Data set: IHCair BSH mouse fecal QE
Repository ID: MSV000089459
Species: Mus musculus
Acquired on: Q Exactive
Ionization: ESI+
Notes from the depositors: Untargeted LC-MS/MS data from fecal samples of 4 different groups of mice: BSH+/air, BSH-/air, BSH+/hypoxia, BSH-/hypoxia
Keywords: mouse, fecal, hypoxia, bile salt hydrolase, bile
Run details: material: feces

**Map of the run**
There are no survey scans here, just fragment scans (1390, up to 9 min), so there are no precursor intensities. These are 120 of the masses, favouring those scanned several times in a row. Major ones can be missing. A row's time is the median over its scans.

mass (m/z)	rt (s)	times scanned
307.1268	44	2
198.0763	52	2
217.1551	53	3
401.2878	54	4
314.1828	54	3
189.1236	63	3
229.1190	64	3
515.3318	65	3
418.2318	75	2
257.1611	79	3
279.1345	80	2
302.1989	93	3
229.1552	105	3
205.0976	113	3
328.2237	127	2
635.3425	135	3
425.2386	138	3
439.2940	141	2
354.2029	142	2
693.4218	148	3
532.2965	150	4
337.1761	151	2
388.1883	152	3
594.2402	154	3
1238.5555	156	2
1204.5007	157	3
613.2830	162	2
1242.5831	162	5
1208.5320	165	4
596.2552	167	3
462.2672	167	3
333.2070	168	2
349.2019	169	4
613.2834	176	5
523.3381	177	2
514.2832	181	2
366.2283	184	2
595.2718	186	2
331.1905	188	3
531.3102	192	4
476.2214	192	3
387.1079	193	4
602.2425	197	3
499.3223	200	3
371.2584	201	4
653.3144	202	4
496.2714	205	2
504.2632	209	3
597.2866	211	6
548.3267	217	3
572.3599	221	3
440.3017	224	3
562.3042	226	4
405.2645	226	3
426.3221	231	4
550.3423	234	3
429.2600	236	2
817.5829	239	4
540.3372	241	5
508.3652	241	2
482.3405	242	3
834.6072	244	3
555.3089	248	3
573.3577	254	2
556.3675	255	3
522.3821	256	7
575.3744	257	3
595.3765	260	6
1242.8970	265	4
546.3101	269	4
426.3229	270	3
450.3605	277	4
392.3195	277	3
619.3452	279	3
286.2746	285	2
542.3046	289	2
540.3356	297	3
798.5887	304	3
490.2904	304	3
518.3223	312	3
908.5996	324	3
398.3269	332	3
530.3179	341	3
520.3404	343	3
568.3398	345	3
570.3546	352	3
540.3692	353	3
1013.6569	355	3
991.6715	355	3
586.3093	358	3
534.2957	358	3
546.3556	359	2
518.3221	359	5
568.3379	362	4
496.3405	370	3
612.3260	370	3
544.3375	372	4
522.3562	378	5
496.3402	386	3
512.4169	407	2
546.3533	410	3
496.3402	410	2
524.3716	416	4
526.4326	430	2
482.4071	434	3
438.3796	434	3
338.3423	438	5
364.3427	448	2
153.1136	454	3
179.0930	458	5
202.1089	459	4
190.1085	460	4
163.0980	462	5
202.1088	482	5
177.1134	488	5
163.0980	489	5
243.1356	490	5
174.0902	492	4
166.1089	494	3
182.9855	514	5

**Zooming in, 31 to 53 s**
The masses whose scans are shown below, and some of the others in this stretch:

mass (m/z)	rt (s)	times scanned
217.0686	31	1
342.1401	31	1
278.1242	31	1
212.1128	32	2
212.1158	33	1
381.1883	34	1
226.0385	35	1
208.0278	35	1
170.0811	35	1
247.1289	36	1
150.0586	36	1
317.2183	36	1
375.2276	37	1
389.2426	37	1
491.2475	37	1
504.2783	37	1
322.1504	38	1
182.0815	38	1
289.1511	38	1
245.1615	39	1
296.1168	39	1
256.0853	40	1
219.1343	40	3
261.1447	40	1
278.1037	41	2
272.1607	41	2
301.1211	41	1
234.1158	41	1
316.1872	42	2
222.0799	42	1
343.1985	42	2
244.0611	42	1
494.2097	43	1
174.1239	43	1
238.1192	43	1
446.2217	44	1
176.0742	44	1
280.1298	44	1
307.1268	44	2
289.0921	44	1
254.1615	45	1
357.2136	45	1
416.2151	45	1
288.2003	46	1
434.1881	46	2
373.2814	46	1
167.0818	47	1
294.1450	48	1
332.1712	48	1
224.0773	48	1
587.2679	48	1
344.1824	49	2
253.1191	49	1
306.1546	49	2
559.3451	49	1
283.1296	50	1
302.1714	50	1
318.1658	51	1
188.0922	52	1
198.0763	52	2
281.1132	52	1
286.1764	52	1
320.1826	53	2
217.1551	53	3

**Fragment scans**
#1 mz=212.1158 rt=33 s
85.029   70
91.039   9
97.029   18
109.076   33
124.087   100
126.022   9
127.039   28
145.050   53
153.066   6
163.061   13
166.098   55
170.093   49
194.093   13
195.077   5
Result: By mass alone: 170.093 C7H12N3O2+, 153.066 C7H9N2O2+, 124.087 C6H10N3+, 109.076 C6H9N2+.

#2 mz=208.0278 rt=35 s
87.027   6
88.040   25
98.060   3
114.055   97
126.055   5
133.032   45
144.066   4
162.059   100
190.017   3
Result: Ion formula C6H10NO5S+; adduct and structure open. Another ion of the same compound would help confirm this.
Annotated peaks: 87.027 C4H7S+ | 88.040 C3H6NO2+ | 114.055 C5H8NO2+ loss of CH2O3S | 126.055 C6H8NO2+ loss of H2O3S | 133.032 C5H9O2S+ loss of CHNO3

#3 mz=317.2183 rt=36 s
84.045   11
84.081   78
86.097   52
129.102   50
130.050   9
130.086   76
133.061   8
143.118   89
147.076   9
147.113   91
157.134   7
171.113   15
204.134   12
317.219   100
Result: Ion C14H29N4O4+, likely [M+H]+ of C14H28N4O4; structure open. Likely class: Polypeptides.
Annotated peaks: 84.045 C4H6NO+ | 84.081 C5H10N+ | 86.097 C5H12N+ | 129.102 C6H13N2O+ | 130.050 C5H8NO3+ | 130.086 C6H12NO2+ | 133.061 C4H9N2O3+ | 143.118 C7H15N2O+ | 147.076 C5H11N2O3+ | 147.113 C6H15N2O2+ | 157.134 C8H17N2O+ | 171.113 C8H15N2O2+ | 204.134 C8H18N3O3+ | 317.219 C14H29N4O4+ (precursor)
Ranked candidates for C14H28N4O4 [M+H]+: leucylglycyllysine, CC(C)CC(N)C(=O)NCC(=O)NC(CCCCN)C(=O)O (0.09) | isoleucylglycyllysine, CCC(C)C(N)C(=O)NCC(=O)NC(CCCCN)C(=O)O (0.07) | glycylisoleucyllysine, CCC(C)C(NC(=O)CN)C(=O)NC(CCCCN)C(=O)O (0.04) | something else (0.80)

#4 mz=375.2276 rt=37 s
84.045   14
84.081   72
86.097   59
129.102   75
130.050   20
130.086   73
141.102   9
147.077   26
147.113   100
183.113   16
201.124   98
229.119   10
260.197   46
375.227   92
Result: Ion C21H31N2O4+; neutral C21H30N2O4, RDBE 8; structure open.
Annotated peaks: 84.045 C4H6NO+ | 84.081 C5H10N+ | 86.097 C5H12N+ | 129.102 C6H13N2O+ | 130.050 C5H8NO3+ | 130.086 C6H12NO2+ | 141.102 C7H13N2O+ | 147.077 C5H11N2O3+ | 147.113 C6H15N2O2+ | 183.113 C9H15N2O2+ | 201.124 C9H17N2O3+ | 229.119 C10H17N2O4+ | 375.227 C21H31N2O4+ (precursor)

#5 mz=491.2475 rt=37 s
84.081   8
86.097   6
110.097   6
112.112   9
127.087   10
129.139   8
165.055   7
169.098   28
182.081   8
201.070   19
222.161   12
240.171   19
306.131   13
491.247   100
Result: By mass alone: 169.098 C8H13N2O2+, 129.139 C7H17N2+, 127.087 C6H11N2O+, 112.112 C7H14N+, 110.097 C7H12N+, 86.097 C5H12N+, 84.081 C5H10N+. Commonly read as 86.097 (leucine or isoleucine immonium), 84.081 (lysine or pipecolate immonium), though other structures fit.

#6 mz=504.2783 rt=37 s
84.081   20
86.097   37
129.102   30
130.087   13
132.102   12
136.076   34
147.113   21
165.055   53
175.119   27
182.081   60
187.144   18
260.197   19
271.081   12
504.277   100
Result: By mass alone: 147.113 C6H15N2O2+, 136.076 C8H10NO+, 132.102 C6H14NO2+, 130.087 C6H12NO2+, 129.102 C6H13N2O+, 86.097 C5H12N+, 84.081 C5H10N+. Commonly read as 136.076 (tyrosine immonium), 86.097 (leucine or isoleucine immonium), 84.081 (lysine or pipecolate immonium), though other structures fit.

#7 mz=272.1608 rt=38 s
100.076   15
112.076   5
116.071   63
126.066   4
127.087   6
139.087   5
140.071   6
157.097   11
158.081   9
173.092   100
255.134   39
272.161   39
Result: Ion C12H22N3O4+, likely [M+H]+ of C12H21N3O4; structure open. Likely class: Carboxylic acids and derivatives.
Annotated peaks: 100.076 C5H10NO+ | 112.076 C6H10NO+ | 116.071 C5H10NO2+ | 127.087 C6H11N2O+ | 139.087 C7H11N2O+ | 140.071 C7H10NO2+ | 157.097 C7H13N2O2+ | 158.081 C7H12NO3+ | 173.092 C7H13N2O3+ loss of C5H9NO | 255.134 C12H19N2O4+ loss of NH3 | 272.161 C12H22N3O4+ (precursor)

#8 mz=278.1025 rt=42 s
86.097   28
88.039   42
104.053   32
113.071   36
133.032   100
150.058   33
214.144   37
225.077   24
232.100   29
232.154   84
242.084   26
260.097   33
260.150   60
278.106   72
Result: By mass alone: 113.071 C5H9N2O+, 88.039 C3H6NO2+.

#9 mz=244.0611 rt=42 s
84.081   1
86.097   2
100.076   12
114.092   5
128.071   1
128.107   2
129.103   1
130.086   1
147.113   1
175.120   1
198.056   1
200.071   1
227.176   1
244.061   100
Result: Ion C8H15NNaO4S+, likely [M+Na]+ of C8H15NO4S; structure open. Another ion of the same compound would help confirm this.
Annotated peaks: 84.081 C5H10N+ | 86.097 C5H12N+ | 100.076 C5H10NO+ | 114.092 C6H12NO+ | 128.071 C6H10NO2+ | 128.107 C7H14NO+ | 130.086 C6H12NO2+ | 198.056 C7H13NNaO2S+ loss of CH2O2 | 200.071 C7H15NNaO2S+ loss of CO2 | 244.061 C8H15NNaO4S+ (precursor)

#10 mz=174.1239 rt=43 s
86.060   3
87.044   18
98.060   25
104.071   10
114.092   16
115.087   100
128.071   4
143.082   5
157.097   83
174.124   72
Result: Ion C7H16N3O2+, likely [M+H]+ of C7H15N3O2; structure open. Likely class: Carboxylic acids and derivatives.
Annotated peaks: 87.044 C4H7O2+ loss of C3H9N3 | 98.060 C5H8NO+ loss of C2H8N2O | 104.071 C4H10NO2+ loss of C3H6N2 | 114.092 C6H12NO+ loss of CH4N2O | 115.087 C5H11N2O+ loss of C2H5NO | 143.082 C6H11N2O2+ loss of CH5N | 157.097 C7H13N2O2+ loss of NH3 | 174.124 C7H16N3O2+ (precursor)
Ranked candidates for C7H15N3O2 [M+H]+: CN=C(NC)NCCCC(=O)O (in silico) (0.20) | something else (0.80)

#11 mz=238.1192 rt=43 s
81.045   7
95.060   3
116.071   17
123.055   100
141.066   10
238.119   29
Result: Ion C11H16N3O3+, likely [M+H]+ of C11H15N3O3; structure open. Likely class: Carboxylic acids and derivatives.
Annotated peaks: 81.045 C4H5N2+ | 116.071 C5H10NO2+ | 123.055 C6H7N2O+ | 141.066 C6H9N2O2+ loss of C5H7NO | 238.119 C11H16N3O3+ (precursor)
Ranked candidates for C11H15N3O3 [M+H]+: O=C(O)C1CCCN1C(=O)CCc1c[nH]cn1 (in silico) (0.21) | something else (0.79)

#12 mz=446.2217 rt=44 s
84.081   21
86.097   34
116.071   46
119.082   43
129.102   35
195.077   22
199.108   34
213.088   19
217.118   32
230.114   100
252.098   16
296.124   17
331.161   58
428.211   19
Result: Mass differences fit H2O to 428.211. By mass alone: 129.102 C6H13N2O+, 119.082 C4H11N2O2+, 116.071 C5H10NO2+, 86.097 C5H12N+, 84.081 C5H10N+. Commonly read as 86.097 (leucine or isoleucine immonium), 84.081 (lysine or pipecolate immonium), though other structures fit.

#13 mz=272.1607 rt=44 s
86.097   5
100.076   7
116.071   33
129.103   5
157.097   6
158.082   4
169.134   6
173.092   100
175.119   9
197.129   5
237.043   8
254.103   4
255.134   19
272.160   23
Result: Ion C12H22N3O4+, likely [M+H]+ of C12H21N3O4; structure open. Likely class: Carboxylic acids and derivatives.
Annotated peaks: 86.097 C5H12N+ | 100.076 C5H10NO+ | 116.071 C5H10NO2+ | 129.103 C6H13N2O+ | 157.097 C7H13N2O2+ | 169.134 C9H17N2O+ | 173.092 C7H13N2O3+ loss of C5H9NO | 197.129 C10H17N2O2+ loss of C2H5NO2 | 255.134 C12H19N2O4+ loss of NH3 | 272.160 C12H22N3O4+ (precursor)

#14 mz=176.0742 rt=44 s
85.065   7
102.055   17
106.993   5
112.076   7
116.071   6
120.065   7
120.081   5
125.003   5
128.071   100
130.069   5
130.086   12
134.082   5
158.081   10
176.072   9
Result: Ion formula C7H14NO2S+; adduct and structure open. Possibly formed in the source.
Annotated peaks: 85.065 C5H9O+ loss of C2H5NOS | 102.055 C4H8NO2+ loss of C3H6S | 112.076 C6H10NO+ loss of CH4OS | 116.071 C5H10NO2+ loss of C2H4S | 128.071 C6H10NO2+ loss of CH4S | 130.069 C6H12NS+ loss of CH2O2 | 130.086 C6H12NO2+ loss of CH2S

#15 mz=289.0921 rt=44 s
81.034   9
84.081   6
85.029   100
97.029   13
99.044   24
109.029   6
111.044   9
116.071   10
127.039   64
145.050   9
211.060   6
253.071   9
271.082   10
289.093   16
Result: Ion formula C12H17O8+; adduct and structure open.
Annotated peaks: 81.034 C5H5O+ | 85.029 C4H5O2+ | 97.029 C5H5O2+ | 99.044 C5H7O2+ | 109.029 C6H5O2+ | 111.044 C6H7O2+ | 127.039 C6H7O3+ | 145.050 C6H9O4+ | 211.060 C10H11O5+ loss of C2H6O3 | 253.071 C12H13O6+ loss of 2 H2O | 271.082 C12H15O7+ loss of H2O | 289.093 C12H17O8+ (precursor)

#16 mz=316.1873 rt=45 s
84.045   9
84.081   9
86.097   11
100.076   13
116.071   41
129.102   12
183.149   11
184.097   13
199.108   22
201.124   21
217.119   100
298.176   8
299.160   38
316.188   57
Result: Ion C14H26N3O5+, likely [M+H]+ of C14H25N3O5; structure open.
Annotated peaks: 84.045 C4H6NO+ | 84.081 C5H10N+ | 86.097 C5H12N+ | 100.076 C5H10NO+ | 116.071 C5H10NO2+ | 129.102 C6H13N2O+ | 183.149 C10H19N2O+ | 184.097 C9H14NO3+ | 199.108 C9H15N2O3+ | 201.124 C9H17N2O3+ | 217.119 C9H17N2O4+ loss of C5H9NO | 298.176 C14H24N3O4+ loss of H2O | 299.160 C14H23N2O5+ loss of NH3 | 316.188 C14H26N3O5+ (precursor)

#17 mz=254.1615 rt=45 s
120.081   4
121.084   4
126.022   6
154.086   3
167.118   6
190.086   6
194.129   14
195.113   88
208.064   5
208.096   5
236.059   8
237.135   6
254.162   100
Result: Ion C11H20N5O2+, likely [M+H]+ of C11H19N5O2; structure open. Likely class: Carboxylic acids and derivatives.
Annotated peaks: 120.081 C8H10N+ | 167.118 C9H15N2O+ loss of C2H5N3O | 194.129 C10H16N3O+ loss of CH4N2O | 195.113 C10H15N2O2+ loss of CH5N3 | 237.135 C11H17N4O2+ loss of NH3 | 254.162 C11H20N5O2+ (precursor)
Ranked candidates for C11H19N5O2 [M+H]+: Verpacamide A, NC(N)=NCCCC1NC(=O)C2CCCN2C1=O (0.40) | something else (0.60)

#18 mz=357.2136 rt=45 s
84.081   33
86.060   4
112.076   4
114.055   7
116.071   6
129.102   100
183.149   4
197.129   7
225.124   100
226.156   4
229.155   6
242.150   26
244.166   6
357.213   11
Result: Ion C16H29N4O5+, likely [M+H]+ of C16H28N4O5; structure open. Likely class: Carboxylic acids and derivatives.
Annotated peaks: 84.081 C5H10N+ | 112.076 C6H10NO+ | 114.055 C5H8NO2+ | 116.071 C5H10NO2+ | 129.102 C6H13N2O+ | 183.149 C10H19N2O+ | 197.129 C10H17N2O2+ | 225.124 C11H17N2O3+ | 229.155 C11H21N2O3+ | 242.150 C11H20N3O3+ | 244.166 C11H22N3O3+ | 357.213 C16H29N4O5+ (precursor)

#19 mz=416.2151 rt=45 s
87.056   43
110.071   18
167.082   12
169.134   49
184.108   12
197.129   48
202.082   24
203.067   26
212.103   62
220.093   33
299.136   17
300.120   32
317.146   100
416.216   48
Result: Candidate ion formulas, none certain: C17H30N5O7+ 0.55. The first would be C17H29N5O7 as [M+H]+. If C17H30N5O7+: assigned product ions: 317.146 C12H21N4O6+, 300.120 C12H18N3O6+, 299.136 C12H19N4O5+, 220.093 C7H14N3O5+, 212.103 C9H14N3O3+, 203.067 C7H11N2O5+, 202.082 C7H12N3O4+, 197.129 C10H17N2O2+, 184.108 C8H14N3O2+, 169.134 C9H17N2O+, 167.082 C8H11N2O2+, 110.071 C5H8N3+, 87.056 C3H7N2O+.

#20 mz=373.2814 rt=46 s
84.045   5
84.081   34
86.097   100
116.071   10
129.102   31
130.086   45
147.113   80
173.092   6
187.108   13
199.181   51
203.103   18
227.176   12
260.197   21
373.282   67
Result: Formula C18H36N4O4, ion [M+H]+. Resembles isoleucylisoleucyllysine (CCC(C)C(N)C(=O)NC(C(=O)NC(CCCCN)C(=O)O)C(C)CC) but not peak for peak; possibly an isomer. Class: Polypeptides.
Annotated peaks: 84.045 C4H6NO+ | 84.081 C5H10N+ | 86.097 C5H12N+ | 116.071 C5H10NO2+ | 129.102 C6H13N2O+ | 130.086 C6H12NO2+ | 147.113 C6H15N2O2+ | 199.181 C11H23N2O+ | 227.176 C12H23N2O2+ | 260.197 C12H26N3O3+ | 373.282 C18H37N4O4+ (precursor)

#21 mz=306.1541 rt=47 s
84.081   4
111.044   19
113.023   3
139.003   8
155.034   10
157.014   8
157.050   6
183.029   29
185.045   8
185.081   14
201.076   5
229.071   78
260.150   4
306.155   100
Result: Tentative composition C13H24NO7+.
Annotated peaks: 84.081 C5H10N+ | 111.044 C6H7O2+ | 113.023 C5H5O3+ | 155.034 C7H7O4+ | 157.014 C6H5O5+ | 157.050 C7H9O4+ | 185.081 C9H13O4+ | 201.076 C9H13O5+ | 229.071 C10H13O6+ | 260.150 C12H22NO5+ loss of CH2O2 | 306.155 C13H24NO7+ (precursor)

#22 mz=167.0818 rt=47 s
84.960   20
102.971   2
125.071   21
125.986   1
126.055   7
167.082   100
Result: Tentative composition C8H11N2O2+.
Annotated peaks: 125.071 C6H9N2O+ loss of C2H2O | 126.055 C6H8NO2+ loss of C2H3N | 167.082 C8H11N2O2+ (precursor)

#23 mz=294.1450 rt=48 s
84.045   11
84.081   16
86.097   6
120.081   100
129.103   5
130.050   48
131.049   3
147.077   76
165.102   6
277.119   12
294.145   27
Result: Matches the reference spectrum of Phe-Gln. Formula C14H19N3O4, ion [M+H]+, structure NC(=O)CCC(NC(=O)C(N)Cc1ccccc1)C(=O)O. (Organic acids and derivatives > Carboxylic acids and derivatives).
Annotated peaks: 84.045 C4H6NO+ | 84.081 C5H10N+ | 86.097 C5H12N+ | 120.081 C8H10N+ phenylalanine immonium | 129.103 C6H13N2O+ | 130.050 C5H8NO3+ from *C(CCC(N)=O)C(=O)O | 131.049 C9H7O+ | 147.077 C5H11N2O3+ from *NC(CCC(N)=O)C(=O)O | 165.102 C9H13N2O+ from *NC(=O)C(N)Cc1ccccc1 | 277.119 C14H17N2O4+ loss of NH3 | 294.145 C14H20N3O4+ (precursor)

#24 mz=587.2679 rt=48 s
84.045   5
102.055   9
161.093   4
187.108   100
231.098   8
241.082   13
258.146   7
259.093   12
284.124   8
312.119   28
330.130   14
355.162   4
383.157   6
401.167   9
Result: Ion C24H39N6O11+, likely [M+H]+ of C24H38N6O11; structure open. Likely class: Polypeptides.
Annotated peaks: 84.045 C4H6NO+ | 102.055 C4H8NO2+ | 161.093 C6H13N2O3+ | 187.108 C8H15N2O3+ | 231.098 C9H15N2O5+ | 241.082 C10H13N2O5+ | 258.146 C11H20N3O4+ | 284.124 C12H18N3O5+ | 312.119 C13H18N3O6+ | 330.130 C13H20N3O7+ | 401.167 C16H25N4O8+
Ranked candidates for C24H38N6O11 [M+H]+: CC(NC(=O)C1CCCN1C(=O)C(C)NC(=O)C(C)NC(=O)C(CCC(=O)O)NC(=O)C(N)CCC(=O)O)C(=O)O (in silico) (0.20) | something else (0.80)

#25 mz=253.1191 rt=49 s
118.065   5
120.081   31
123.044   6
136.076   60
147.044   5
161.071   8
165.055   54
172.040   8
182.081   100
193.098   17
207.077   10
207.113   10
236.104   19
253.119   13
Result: Ion C12H17N2O4+, likely [M+H]+ of C12H16N2O4; structure open.
Annotated peaks: 118.065 C8H8N+ | 120.081 C8H10N+ | 123.044 C7H7O2+ | 136.076 C8H10NO+ | 147.044 C9H7O2+ | 161.071 C9H9N2O+ loss of C3H8O3 | 165.055 C9H9O3+ loss of C3H8N2O | 172.040 C10H6NO2+ | 182.081 C9H12NO3+ loss of C3H5NO | 193.098 C10H13N2O2+ loss of C2H4O2 | 207.077 C10H11N2O3+ loss of C2H6O | 207.113 C11H15N2O2+ loss of CH2O2 | 253.119 C12H17N2O4+ (precursor)
Ranked candidates for C12H16N2O4 [M+H]+: CC(N)C(=O)NC(Cc1ccc(O)cc1)C(=O)O (0.50) | CNCC(=O)NC(Cc1ccc(O)cc1)C(=O)O (0.03) | something else (0.47)

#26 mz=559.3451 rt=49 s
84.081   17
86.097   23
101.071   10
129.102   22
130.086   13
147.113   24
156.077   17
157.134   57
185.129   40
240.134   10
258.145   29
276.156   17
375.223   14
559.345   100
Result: Ion C25H47N6O8+, likely [M+H]+ of C25H46N6O8; structure open. Likely class: Carboxylic acids and derivatives.
Annotated peaks: 84.081 C5H10N+ | 86.097 C5H12N+ | 101.071 C4H9N2O+ | 129.102 C6H13N2O+ | 130.086 C6H12NO2+ | 147.113 C6H15N2O2+ | 156.077 C6H10N3O2+ | 157.134 C8H17N2O+ | 185.129 C9H17N2O2+ | 240.134 C11H18N3O3+ | 258.145 C11H20N3O4+ | 276.156 C11H22N3O5+ | 375.223 C16H31N4O6+ | 559.345 C25H47N6O8+ (precursor)

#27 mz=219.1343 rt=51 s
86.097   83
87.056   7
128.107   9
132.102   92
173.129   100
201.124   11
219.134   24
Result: Neutral formula C9H18N2O4 ([M+H]+); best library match Serylleucine, SMILES CC(C)CC(NC(=O)C(N)CO)C(=O)O. Regioisomers cannot be ruled out by MS2. Compound class: Carboxylic acids and derivatives.
Annotated peaks: 86.097 C5H12N+ | 87.056 C3H7N2O+ | 132.102 C6H14NO2+ loss of C3H5NO2 | 173.129 C8H17N2O2+ loss of CH2O2 | 201.124 C9H17N2O3+ loss of H2O | 219.134 C9H19N2O4+ (precursor)

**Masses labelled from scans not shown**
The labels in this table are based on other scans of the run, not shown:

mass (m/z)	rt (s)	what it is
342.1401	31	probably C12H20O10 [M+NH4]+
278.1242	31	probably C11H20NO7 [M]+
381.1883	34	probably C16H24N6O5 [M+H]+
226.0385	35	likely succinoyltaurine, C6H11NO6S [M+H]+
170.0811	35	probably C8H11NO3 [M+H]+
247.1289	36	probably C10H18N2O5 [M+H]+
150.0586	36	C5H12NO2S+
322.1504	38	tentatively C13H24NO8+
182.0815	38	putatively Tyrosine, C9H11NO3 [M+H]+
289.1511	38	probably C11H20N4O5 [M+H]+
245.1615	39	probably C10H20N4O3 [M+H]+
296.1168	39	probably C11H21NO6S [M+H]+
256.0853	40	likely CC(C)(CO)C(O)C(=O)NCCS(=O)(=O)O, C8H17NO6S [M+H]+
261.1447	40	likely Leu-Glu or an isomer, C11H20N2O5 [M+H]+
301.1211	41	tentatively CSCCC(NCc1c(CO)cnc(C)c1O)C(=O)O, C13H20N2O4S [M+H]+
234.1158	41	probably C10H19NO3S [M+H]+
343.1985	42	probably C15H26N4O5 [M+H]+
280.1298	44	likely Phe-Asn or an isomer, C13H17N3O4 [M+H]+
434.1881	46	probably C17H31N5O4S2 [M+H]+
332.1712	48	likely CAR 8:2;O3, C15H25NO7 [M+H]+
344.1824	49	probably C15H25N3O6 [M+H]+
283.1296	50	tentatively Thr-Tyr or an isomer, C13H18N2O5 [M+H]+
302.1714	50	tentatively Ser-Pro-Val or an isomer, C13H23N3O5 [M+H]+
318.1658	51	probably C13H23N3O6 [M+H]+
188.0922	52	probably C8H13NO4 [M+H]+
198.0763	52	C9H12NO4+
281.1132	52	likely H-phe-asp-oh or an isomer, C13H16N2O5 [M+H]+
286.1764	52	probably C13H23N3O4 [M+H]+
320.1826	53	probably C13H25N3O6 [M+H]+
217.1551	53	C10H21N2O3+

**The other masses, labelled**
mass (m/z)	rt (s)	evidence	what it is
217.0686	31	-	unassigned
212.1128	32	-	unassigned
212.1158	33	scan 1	unassigned
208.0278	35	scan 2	probably C6H10NO5S+
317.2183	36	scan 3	probably C14H28N4O4 [M+H]+
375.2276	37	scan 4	C21H31N2O4+
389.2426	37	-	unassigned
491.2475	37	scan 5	unassigned
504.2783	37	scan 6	unassigned
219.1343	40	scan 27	putatively Serylleucine or an isomer, C9H18N2O4 [M+H]+
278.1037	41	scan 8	unassigned
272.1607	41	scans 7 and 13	probably C12H21N3O4 [M+H]+
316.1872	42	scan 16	probably C14H25N3O5 [M+H]+
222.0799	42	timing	probably [M+H]+ of the molecule that gives 244.0611 (C8H15NO4S)
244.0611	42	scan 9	probably C8H15NO4S [M+Na]+
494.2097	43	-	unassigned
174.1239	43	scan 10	probably C7H15N3O2 [M+H]+
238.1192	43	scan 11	probably C11H15N3O3 [M+H]+
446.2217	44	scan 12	unassigned
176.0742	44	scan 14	probably C7H14NO2S+
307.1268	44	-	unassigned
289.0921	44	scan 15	C12H17O8+
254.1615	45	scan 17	probably C11H19N5O2 [M+H]+
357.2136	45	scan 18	probably C16H28N4O5 [M+H]+
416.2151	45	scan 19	unassigned
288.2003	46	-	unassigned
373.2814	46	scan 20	tentatively isoleucylisoleucyllysine or an isomer, C18H36N4O4 [M+H]+
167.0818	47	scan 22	tentatively C8H11N2O2+
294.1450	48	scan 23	putatively Phe-Gln, C14H19N3O4 [M+H]+
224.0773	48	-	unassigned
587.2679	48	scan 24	probably C24H38N6O11 [M+H]+
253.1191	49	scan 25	probably C12H16N2O4 [M+H]+
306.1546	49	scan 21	tentatively C13H24NO7+
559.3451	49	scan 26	probably C25H46N6O8 [M+H]+

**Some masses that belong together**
- At 42 s, 2 masses probably come from one molecule, C8H15NO4S: 244.0611 [M+Na]+ and 222.0799 [M+H]+.